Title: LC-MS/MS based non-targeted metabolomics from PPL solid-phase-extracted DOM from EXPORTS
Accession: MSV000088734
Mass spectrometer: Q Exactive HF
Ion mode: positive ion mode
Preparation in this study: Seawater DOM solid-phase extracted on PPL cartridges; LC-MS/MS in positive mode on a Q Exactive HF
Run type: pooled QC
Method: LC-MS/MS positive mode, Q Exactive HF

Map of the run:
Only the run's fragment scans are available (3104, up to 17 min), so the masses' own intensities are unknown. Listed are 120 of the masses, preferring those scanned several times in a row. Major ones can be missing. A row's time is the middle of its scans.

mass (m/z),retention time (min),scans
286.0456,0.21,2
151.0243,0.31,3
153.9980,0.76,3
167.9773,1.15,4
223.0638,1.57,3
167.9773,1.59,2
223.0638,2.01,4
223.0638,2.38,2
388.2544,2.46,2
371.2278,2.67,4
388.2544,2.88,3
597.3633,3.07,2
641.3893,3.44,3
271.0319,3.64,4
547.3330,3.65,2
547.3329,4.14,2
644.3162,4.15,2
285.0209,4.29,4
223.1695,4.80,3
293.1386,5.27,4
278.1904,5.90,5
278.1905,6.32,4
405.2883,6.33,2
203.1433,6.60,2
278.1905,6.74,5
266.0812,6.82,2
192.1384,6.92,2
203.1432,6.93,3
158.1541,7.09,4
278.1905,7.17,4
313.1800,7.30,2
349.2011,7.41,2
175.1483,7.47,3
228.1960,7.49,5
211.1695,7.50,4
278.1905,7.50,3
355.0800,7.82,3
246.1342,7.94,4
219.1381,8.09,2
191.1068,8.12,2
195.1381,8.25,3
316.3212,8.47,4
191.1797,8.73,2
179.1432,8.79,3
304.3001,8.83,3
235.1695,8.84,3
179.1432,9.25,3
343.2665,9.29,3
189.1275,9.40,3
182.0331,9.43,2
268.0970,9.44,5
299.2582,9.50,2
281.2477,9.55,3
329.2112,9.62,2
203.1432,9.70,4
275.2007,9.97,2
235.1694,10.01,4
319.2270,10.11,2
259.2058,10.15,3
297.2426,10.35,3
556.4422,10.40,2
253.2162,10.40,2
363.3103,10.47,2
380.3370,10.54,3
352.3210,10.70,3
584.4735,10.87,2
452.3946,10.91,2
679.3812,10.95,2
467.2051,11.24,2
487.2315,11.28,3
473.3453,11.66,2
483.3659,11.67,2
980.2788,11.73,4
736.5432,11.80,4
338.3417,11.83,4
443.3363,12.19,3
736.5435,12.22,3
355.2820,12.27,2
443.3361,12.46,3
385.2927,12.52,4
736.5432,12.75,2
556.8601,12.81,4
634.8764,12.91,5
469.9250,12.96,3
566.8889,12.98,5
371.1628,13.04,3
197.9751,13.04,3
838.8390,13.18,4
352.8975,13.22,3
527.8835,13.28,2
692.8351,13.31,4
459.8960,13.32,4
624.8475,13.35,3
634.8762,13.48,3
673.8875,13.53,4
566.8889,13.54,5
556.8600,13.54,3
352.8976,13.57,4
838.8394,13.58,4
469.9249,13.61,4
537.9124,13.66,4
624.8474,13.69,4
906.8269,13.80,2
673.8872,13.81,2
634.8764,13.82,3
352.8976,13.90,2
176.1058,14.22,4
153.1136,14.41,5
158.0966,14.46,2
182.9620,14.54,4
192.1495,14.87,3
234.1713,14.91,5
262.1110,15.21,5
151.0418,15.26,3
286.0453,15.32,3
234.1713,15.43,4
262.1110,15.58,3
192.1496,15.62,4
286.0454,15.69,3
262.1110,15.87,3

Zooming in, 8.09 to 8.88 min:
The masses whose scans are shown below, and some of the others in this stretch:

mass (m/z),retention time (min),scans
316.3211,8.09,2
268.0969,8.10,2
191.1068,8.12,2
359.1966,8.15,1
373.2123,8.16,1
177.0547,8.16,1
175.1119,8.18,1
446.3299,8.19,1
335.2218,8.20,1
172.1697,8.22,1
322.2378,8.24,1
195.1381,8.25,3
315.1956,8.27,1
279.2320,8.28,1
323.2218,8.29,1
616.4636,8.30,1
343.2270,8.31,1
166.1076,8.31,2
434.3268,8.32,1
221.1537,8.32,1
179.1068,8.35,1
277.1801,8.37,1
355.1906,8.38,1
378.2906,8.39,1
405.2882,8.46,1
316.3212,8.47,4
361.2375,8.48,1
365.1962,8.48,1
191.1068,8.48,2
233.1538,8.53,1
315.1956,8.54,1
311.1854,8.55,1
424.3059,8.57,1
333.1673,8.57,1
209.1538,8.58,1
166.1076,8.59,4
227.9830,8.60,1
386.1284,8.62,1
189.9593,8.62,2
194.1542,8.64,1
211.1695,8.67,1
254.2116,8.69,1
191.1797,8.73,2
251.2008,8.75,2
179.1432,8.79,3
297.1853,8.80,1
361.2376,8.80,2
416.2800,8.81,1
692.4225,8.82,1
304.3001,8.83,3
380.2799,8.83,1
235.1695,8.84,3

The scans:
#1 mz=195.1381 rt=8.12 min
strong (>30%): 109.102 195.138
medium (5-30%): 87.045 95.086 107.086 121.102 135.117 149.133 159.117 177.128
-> Ion formula C12H19O2+; adduct and structure open. (p = 1.00).
Peak assignments: 195.138 C12H19O2+ (precursor); 177.128 C12H17O+ loss of H2O; 159.117 C12H15+ loss of 2 H2O; 149.133 C11H17+ loss of CH2O2; 135.117 C10H15+ loss of C2H4O2; 121.102 C9H13+ loss of C3H6O2; 109.102 C8H13+ loss of C4H6O2; 107.086 C8H11+ loss of C4H8O2; 95.086 C7H11+; 87.045 C4H7O2+

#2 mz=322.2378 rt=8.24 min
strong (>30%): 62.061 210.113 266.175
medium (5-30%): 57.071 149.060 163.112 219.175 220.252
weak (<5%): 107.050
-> Tentatively CC(C)(C)c1cc(CCC(=O)NCCO)cc(C(C)(C)C)c1O or a related isomer (C19H31NO3, [M+H]+). (p = 0.51).
Peak assignments: 219.175 C15H23O+; 210.113 C11H16NO3+; 163.112 C11H15O+; 149.060 C9H9O2+; 107.050 C7H7O+; 62.061 C2H8NO+; 57.071 C4H9+
Ranked candidates for C19H31NO3 [M+H]+: CC(C)(C)c1cc(CCC(=O)NCCO)cc(C(C)(C)C)c1O, p=0.40; CC(C)(C)c1cc(CCC(=O)OCCN)cc(C(C)(C)C)c1O (in silico), p=0.05; other, p=0.55

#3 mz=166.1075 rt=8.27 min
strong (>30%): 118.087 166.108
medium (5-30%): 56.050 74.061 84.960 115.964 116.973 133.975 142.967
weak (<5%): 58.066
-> Ion formula C6H16NO4+; adduct and structure open. (p = 0.93).
Peak assignments: 166.108 C6H16NO4+ (precursor); 118.087 C5H12NO2+ loss of CH4O2; 74.061 C3H8NO+ loss of C3H8O3; 58.066 C3H8N+; 56.050 C3H6N+
Ranked candidates for C6H15NO4 [M+H]+: 2-hydroxy-N,N-bis(2-hydroxyethyl)ethanamine oxide, [O-][N+](CCO)(CCO)CCO, p=0.48; other, p=0.52

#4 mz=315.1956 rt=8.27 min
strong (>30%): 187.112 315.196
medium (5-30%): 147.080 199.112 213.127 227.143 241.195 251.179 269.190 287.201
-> [M+H]+ of C20H26O3. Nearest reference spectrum 1,4a-dimethyl-9-oxo-7-propan-2-yl-3,4,10,10a-tetrahydro-2H-phenanthrene-1-carboxylic acid, c12ccc(C(C)C)cc1C(=O)CC1C(C)(C(=O)O)CCCC21C; the fit is partial, so an isomer is as likely. (Prenol lipids).
Peak assignments: 315.196 C20H27O3+ (precursor); 269.190 C19H25O+ loss of CH2O2; 251.179 C19H23+ loss of CH2O2 + H2O; 227.143 C16H19O+ loss of C4H8O2; 213.127 C15H17O+; 199.112 C14H15O+; 187.112 C13H15O+; 147.080 C10H11O+

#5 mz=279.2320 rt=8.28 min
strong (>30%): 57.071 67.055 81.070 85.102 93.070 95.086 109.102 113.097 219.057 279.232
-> Ion formula C18H31O2+; adduct and structure open. (p = 1.00). Likely class: Fatty Acyls.
Peak assignments: 279.232 C18H31O2+ (precursor); 113.097 C7H13O+; 109.102 C8H13+; 95.086 C7H11+; 93.070 C7H9+; 85.102 C6H13+; 81.070 C6H9+; 67.055 C5H7+; 57.071 C4H9+

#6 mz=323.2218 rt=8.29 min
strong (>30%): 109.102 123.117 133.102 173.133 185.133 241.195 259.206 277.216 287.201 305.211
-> Likely formula C19H30O4 ([M+H]+, ion C19H31O4+). (p = 0.87).
Peak assignments: 287.201 C19H27O2+ loss of 2 H2O; 277.216 C18H29O2+ loss of CH2O2; 259.206 C18H27O+ loss of CH2O2 + H2O; 173.133 C13H17+; 133.102 C10H13+; 123.117 C9H15+; 109.102 C8H13+

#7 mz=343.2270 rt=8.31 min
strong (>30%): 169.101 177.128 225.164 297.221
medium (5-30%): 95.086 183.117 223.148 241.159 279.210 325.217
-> Ion formula C22H31O3+; adduct and structure open. (p = 1.00).
Peak assignments: 325.217 C22H29O2+ loss of H2O; 241.159 C17H21O+; 225.164 C17H21+; 223.148 C17H19+; 183.117 C14H15+; 177.128 C12H17O+; 169.101 C13H13+; 95.086 C7H11+

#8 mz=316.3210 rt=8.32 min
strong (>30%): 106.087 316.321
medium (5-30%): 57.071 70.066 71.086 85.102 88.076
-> Ion formula C19H42NO2+; adduct and structure open. (p = 1.00).
Peak assignments: 316.321 C19H42NO2+ (precursor); 85.102 C6H13+; 71.086 C5H11+; 57.071 C4H9+

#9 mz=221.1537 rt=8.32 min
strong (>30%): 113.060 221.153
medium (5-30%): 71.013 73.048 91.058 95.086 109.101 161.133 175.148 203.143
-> Ion formula C14H21O2+; adduct and structure open. (p = 1.00).
Peak assignments: 221.153 C14H21O2+ (precursor); 203.143 C14H19O+ loss of H2O; 175.148 C13H19+ loss of CH2O2; 161.133 C12H17+ loss of C2H4O2; 113.060 C6H9O2+; 109.101 C8H13+; 95.086 C7H11+; 71.013 C3H3O2+

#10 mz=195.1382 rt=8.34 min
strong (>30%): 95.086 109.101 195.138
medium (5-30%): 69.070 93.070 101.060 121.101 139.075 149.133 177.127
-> Ion formula C12H19O2+; adduct and structure open. (p = 1.00).
Peak assignments: 195.138 C12H19O2+ (precursor); 177.127 C12H17O+ loss of H2O; 149.133 C11H17+ loss of CH2O2; 139.075 C8H11O2+ loss of C4H8; 121.101 C9H13+ loss of C3H6O2; 109.101 C8H13+ loss of C4H6O2; 101.060 C5H9O2+ loss of C7H10; 95.086 C7H11+; 93.070 C7H9+; 69.070 C5H9+

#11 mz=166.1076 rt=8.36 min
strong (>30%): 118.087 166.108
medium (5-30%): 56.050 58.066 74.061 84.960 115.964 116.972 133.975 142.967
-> Ion formula C6H16NO4+; adduct and structure open. (p = 0.93).
Peak assignments: 166.108 C6H16NO4+ (precursor); 118.087 C5H12NO2+ loss of CH4O2; 74.061 C3H8NO+ loss of C3H8O3; 58.066 C3H8N+; 56.050 C3H6N+
Ranked candidates for C6H15NO4 [M+H]+: 2-hydroxy-N,N-bis(2-hydroxyethyl)ethanamine oxide, [O-][N+](CCO)(CCO)CCO, p=0.48; other, p=0.52

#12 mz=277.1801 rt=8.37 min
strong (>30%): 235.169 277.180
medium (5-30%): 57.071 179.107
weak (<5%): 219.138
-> Ion formula C17H25O3+; adduct and structure open. (p = 0.99).
Peak assignments: 277.180 C17H25O3+ (precursor); 235.169 C15H23O2+ loss of C2H2O; 219.138 C14H19O2+ loss of C3H6O; 179.107 C11H15O2+ loss of C6H10O; 57.071 C4H9+

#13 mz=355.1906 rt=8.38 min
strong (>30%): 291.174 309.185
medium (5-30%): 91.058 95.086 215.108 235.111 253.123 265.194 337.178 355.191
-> Ion formula C22H27O4+; adduct and structure open. (p = 0.99).
Peak assignments: 355.191 C22H27O4+ (precursor); 309.185 C21H25O2+ loss of CH2O2; 253.123 C17H17O2+; 215.108 C14H15O2+; 95.086 C7H11+

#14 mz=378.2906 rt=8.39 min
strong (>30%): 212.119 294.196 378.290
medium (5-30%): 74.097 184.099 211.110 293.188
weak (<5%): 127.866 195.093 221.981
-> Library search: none. Formula: undetermined. Small ions: 74.097 C4H12N+.

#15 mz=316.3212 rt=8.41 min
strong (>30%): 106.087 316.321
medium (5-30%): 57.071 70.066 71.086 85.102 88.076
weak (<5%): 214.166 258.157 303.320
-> Ion formula C19H42NO2+; adduct and structure open. (p = 1.00).
Peak assignments: 316.321 C19H42NO2+ (precursor); 85.102 C6H13+; 71.086 C5H11+; 57.071 C4H9+

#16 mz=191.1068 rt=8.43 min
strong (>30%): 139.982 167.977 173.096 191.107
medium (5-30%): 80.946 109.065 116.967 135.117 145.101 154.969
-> Ion formula C12H15O2+; adduct and structure open. (p = 1.00).
Peak assignments: 191.107 C12H15O2+ (precursor); 173.096 C12H13O+ loss of H2O; 145.101 C11H13+ loss of CH2O2; 135.117 C10H15+ loss of C2O2; 109.065 C7H9O+ loss of C5H6O
Ranked candidates for C12H14O2 [M+H]+: Ligustilide, CCCC=C1OC(=O)C2=C1CCC=C2, p=0.14; other, p=0.86

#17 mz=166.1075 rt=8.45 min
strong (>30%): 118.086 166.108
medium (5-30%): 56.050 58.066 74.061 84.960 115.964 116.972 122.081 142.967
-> Ion formula C6H16NO4+; adduct and structure open. (p = 0.93).
Peak assignments: 166.108 C6H16NO4+ (precursor); 122.081 C4H12NO3+ loss of C2H4O; 118.086 C5H12NO2+ loss of CH4O2; 74.061 C3H8NO+ loss of C3H8O3; 58.066 C3H8N+; 56.050 C3H6N+
Ranked candidates for C6H15NO4 [M+H]+: 2-hydroxy-N,N-bis(2-hydroxyethyl)ethanamine oxide, [O-][N+](CCO)(CCO)CCO, p=0.48; other, p=0.52

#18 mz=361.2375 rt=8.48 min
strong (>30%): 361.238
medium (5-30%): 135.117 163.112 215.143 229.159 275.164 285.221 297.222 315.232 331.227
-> Ion formula C22H33O4+; adduct and structure open. (p = 1.00).
Peak assignments: 361.238 C22H33O4+ (precursor); 331.227 C21H31O3+ loss of CH2O; 315.232 C21H31O2+ loss of CH2O2; 297.222 C21H29O+ loss of CH2O2 + H2O; 229.159 C16H21O+; 215.143 C15H19O+; 163.112 C11H15O+; 135.117 C10H15+

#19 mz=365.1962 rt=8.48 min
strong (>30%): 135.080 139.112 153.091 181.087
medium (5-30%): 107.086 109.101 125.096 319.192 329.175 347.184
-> Likely formula C20H28O6 ([M+H]+, ion C20H29O6+). (p = 0.82).
Peak assignments: 329.175 C20H25O4+ loss of 2 H2O; 319.192 C19H27O4+ loss of CH2O2; 181.087 C10H13O3+; 153.091 C9H13O2+; 139.112 C9H15O+; 135.080 C9H11O+; 125.096 C8H13O+; 109.101 C8H13+; 107.086 C8H11+

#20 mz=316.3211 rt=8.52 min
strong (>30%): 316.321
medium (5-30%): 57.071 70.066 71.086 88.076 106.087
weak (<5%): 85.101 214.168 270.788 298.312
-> Ion formula C19H42NO2+; adduct and structure open. (p = 1.00).
Peak assignments: 316.321 C19H42NO2+ (precursor); 298.312 C19H40NO+ loss of H2O; 85.101 C6H13+; 71.086 C5H11+; 57.071 C4H9+

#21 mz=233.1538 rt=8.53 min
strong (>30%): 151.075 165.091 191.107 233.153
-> Ion formula C15H21O2+; adduct and structure open. (p = 0.99).
Peak assignments: 233.153 C15H21O2+ (precursor); 191.107 C12H15O2+ loss of C3H6; 165.091 C10H13O2+ loss of C5H8; 151.075 C9H11O2+ loss of C6H10
Ranked candidates for C15H22O3 [M+H-H2O]+: Cc1c(O)ccc2c1C(C)CCC(C(C)(C)O)O2, p=0.05; 2-(3-hydroxypropyl)-2,5,8-trimethyl-3,4-dihydrochromen-6-ol, Cc1cc(O)c(C)c2c1OC(C)(CCCO)CC2, p=0.04; Heliannuol D, Cc1cc2c(cc1O)C(C)CCC(C(C)(C)O)O2, p=0.04; other, p=0.87

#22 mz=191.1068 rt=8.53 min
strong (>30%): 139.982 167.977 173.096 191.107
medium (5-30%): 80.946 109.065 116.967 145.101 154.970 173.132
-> Ion formula C12H15O2+; adduct and structure open. (p = 1.00).
Peak assignments: 191.107 C12H15O2+ (precursor); 173.096 C12H13O+ loss of H2O; 145.101 C11H13+ loss of CH2O2; 109.065 C7H9O+ loss of C5H6O
Ranked candidates for C12H14O2 [M+H]+: Ligustilide, CCCC=C1OC(=O)C2=C1CCC=C2, p=0.14; other, p=0.86

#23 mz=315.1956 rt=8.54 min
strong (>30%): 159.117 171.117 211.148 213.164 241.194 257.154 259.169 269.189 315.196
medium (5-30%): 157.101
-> Ion formula C20H27O3+; adduct and structure open. (p = 1.00).
Peak assignments: 315.196 C20H27O3+ (precursor); 257.154 C17H21O2+ loss of C3H6O; 213.164 C16H21+; 211.148 C16H19+; 171.117 C13H15+; 159.117 C12H15+; 157.101 C12H13+

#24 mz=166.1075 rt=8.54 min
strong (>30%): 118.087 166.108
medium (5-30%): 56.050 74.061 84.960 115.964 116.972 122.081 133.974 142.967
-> Ion formula C6H16NO4+; adduct and structure open. (p = 0.93).
Peak assignments: 166.108 C6H16NO4+ (precursor); 122.081 C4H12NO3+ loss of C2H4O; 118.087 C5H12NO2+ loss of CH4O2; 74.061 C3H8NO+ loss of C3H8O3; 56.050 C3H6N+
Ranked candidates for C6H15NO4 [M+H]+: 2-hydroxy-N,N-bis(2-hydroxyethyl)ethanamine oxide, [O-][N+](CCO)(CCO)CCO, p=0.48; other, p=0.52

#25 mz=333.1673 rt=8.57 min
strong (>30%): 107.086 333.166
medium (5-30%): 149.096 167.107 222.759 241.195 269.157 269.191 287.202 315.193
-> Ion formula probably C17H26NaO5+.

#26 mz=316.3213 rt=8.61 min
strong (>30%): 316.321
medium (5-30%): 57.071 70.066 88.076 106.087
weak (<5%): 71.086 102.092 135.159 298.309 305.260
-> Ion formula C19H42NO2+; adduct and structure open. (p = 1.00).
Peak assignments: 316.321 C19H42NO2+ (precursor); 71.086 C5H11+; 57.071 C4H9+

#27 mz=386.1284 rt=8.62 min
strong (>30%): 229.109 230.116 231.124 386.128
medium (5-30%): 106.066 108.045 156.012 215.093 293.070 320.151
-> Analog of Sulfapyrazole (Cc1cc(NS(=O)(=O)c2ccc(N)cc2)n(-c2ccccc2)n1); mass difference +57.0215, +C2H3NO. Formula C18H19N5O3S, [M+H]+. The formula is firmer than the structure.
Peak assignments: 386.128 C18H20N5O3S+ (precursor); 293.070 C12H13N4O3S+ loss of C6H7N; 231.124 C12H15N4O+; 230.116 C12H14N4O+•; 229.109 C12H13N4O+; 215.093 C11H11N4O+; 156.012 C6H6NO2S+; 108.045 C6H6NO+; 106.066 C7H8N+

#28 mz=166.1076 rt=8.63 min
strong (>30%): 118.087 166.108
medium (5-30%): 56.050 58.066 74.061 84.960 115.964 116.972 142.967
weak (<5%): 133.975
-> Ion formula C6H16NO4+; adduct and structure open. (p = 0.93).
Peak assignments: 166.108 C6H16NO4+ (precursor); 118.087 C5H12NO2+ loss of CH4O2; 74.061 C3H8NO+ loss of C3H8O3; 58.066 C3H8N+; 56.050 C3H6N+
Ranked candidates for C6H15NO4 [M+H]+: 2-hydroxy-N,N-bis(2-hydroxyethyl)ethanamine oxide, [O-][N+](CCO)(CCO)CCO, p=0.48; other, p=0.52

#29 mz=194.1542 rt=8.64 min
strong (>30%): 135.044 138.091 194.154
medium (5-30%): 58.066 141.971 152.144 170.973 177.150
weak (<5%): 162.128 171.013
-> Likely formula C12H19NO ([M+H]+, ion C12H20NO+). (p = 0.76).
Peak assignments: 194.154 C12H20NO+ (precursor); 162.128 C11H16N+ loss of CH4O; 152.144 C10H18N+ loss of C2H2O; 138.091 C8H12NO+ loss of C4H8; 58.066 C3H8N+

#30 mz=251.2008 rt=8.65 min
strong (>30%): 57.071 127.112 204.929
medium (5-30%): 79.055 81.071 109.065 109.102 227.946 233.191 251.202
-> Ion formula C16H27O2+; adduct and structure open. (p = 1.00).
Peak assignments: 251.202 C16H27O2+ (precursor); 233.191 C16H25O+ loss of H2O; 127.112 C8H15O+; 109.102 C8H13+; 109.065 C7H9O+; 81.071 C6H9+; 79.055 C6H7+; 57.071 C4H9+

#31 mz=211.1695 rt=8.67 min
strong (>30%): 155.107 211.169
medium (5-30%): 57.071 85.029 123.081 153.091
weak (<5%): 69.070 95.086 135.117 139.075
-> Ion formula C13H23O2+; adduct and structure open. (p = 1.00).
Peak assignments: 211.169 C13H23O2+ (precursor); 155.107 C9H15O2+ loss of C4H8; 153.091 C9H13O2+ loss of C4H10; 139.075 C8H11O2+ loss of C5H12; 135.117 C10H15+ loss of C3H8O2; 123.081 C8H11O+ loss of C5H12O; 95.086 C7H11+; 85.029 C4H5O2+; 69.070 C5H9+; 57.071 C4H9+

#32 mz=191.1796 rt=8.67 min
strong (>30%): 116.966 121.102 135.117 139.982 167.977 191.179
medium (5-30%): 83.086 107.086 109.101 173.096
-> Ion formula C14H23+; adduct and structure open. (p = 0.98).
Peak assignments: 191.179 C14H23+ (precursor); 135.117 C10H15+ loss of C4H8; 121.102 C9H13+ loss of C5H10; 109.101 C8H13+ loss of C6H10; 107.086 C8H11+ loss of C6H12; 83.086 C6H11+

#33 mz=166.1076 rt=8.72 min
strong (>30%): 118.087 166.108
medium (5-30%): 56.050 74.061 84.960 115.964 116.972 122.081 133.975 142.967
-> Ion formula C6H16NO4+; adduct and structure open. (p = 0.93).
Peak assignments: 166.108 C6H16NO4+ (precursor); 122.081 C4H12NO3+ loss of C2H4O; 118.087 C5H12NO2+ loss of CH4O2; 74.061 C3H8NO+ loss of C3H8O3; 56.050 C3H6N+
Ranked candidates for C6H15NO4 [M+H]+: 2-hydroxy-N,N-bis(2-hydroxyethyl)ethanamine oxide, [O-][N+](CCO)(CCO)CCO, p=0.48; other, p=0.52

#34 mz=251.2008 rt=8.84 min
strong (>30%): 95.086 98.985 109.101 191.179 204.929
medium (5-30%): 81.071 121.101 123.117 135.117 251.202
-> Tentatively Sclareolide, CC1(C)CCCC2(C)C1CCC1(C)OC(=O)CC12 (C16H26O2, [M+H]+). (p = 0.62). Likely class: Naphthofurans.
Peak assignments: 251.202 C16H27O2+ (precursor); 191.179 C14H23+ loss of C2H4O2; 135.117 C10H15+; 123.117 C9H15+; 121.101 C9H13+; 109.101 C8H13+; 95.086 C7H11+; 81.071 C6H9+
Ranked candidates for C16H26O2 [M+H]+: Sclareolide, CC1(C)CCCC2(C)C1CCC1(C)OC(=O)CC12, p=0.62; CC1CCC2C(C)(C)CCCC23OC(=O)CC13C, p=0.07; CC1CC2C(C)(C)CCCC2(C)C2CC(=O)OC12, p=0.06; CC1CCC2C(C)(C)CCCC23CC(=O)OC13C, p=0.05; CC1CCCC2(C)C1CCC(C)C21CCC(=O)O1, p=0.03; other, p=0.17

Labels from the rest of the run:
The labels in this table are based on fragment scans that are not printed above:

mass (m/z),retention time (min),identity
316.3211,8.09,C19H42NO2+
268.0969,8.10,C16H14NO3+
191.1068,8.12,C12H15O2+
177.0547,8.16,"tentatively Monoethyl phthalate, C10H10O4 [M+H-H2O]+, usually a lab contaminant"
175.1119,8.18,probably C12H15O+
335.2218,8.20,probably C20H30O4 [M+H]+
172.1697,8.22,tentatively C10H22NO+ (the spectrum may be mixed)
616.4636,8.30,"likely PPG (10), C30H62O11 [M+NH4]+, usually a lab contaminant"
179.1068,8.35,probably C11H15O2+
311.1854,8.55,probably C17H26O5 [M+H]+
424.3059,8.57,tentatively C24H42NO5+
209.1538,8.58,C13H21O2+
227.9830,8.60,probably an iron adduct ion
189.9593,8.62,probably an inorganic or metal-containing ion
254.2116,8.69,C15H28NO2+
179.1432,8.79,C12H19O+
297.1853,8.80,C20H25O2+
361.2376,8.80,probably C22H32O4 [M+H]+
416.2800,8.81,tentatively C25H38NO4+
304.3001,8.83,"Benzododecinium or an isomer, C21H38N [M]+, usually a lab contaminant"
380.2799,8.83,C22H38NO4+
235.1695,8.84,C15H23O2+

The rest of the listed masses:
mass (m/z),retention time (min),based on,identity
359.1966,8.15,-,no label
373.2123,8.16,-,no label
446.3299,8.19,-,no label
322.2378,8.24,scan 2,"tentatively CC(C)(C)c1cc(CCC(=O)NCCO)cc(C(C)(C)C)c1O or an isomer, C19H31NO3 [M+H]+, usually a lab contaminant"
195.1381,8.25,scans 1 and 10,C12H19O2+
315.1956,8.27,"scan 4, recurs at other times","tentatively 1,4a-dimethyl-9-oxo-7-propan-2-yl-3,4,10,10a-tetrahydro-2H-phenanthrene-1-carboxylic acid or an isomer, C20H26O3 [M+H]+ (perhaps background, or a peak's tail)"
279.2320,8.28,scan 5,C18H31O2+
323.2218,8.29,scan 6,probably C19H30O4 [M+H]+
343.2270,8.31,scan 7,C22H31O3+
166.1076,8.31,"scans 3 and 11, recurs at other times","C6H16NO4+ (perhaps background, or a peak's tail)"
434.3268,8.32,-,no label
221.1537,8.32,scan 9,C14H21O2+
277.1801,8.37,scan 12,C17H25O3+
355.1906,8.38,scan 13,C22H27O4+
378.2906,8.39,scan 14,no label
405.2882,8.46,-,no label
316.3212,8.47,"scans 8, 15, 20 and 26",C19H42NO2+
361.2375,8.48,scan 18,C22H33O4+
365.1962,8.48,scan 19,probably C20H28O6 [M+H]+
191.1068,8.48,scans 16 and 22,C12H15O2+
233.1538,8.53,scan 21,C15H21O2+
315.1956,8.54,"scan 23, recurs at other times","C20H27O3+ (perhaps background, or a peak's tail)"
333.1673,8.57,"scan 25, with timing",probably [M+Na]+ of the molecule that gives 311.1854 (C17H26O5)
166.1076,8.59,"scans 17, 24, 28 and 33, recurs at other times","C6H16NO4+ (perhaps background, or a peak's tail)"
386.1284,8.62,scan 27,probably C18H19N5O3S [M+H]+
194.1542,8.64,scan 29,probably C12H19NO [M+H]+
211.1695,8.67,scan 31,C13H23O2+
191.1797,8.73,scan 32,C14H23+
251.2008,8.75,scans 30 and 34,"tentatively Sclareolide, C16H26O2 [M+H]+"
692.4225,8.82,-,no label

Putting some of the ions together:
- At 8.55 min, 2 masses probably come from one molecule, C17H26O5: 311.1854 [M+H]+ and 333.1673 [M+Na]+.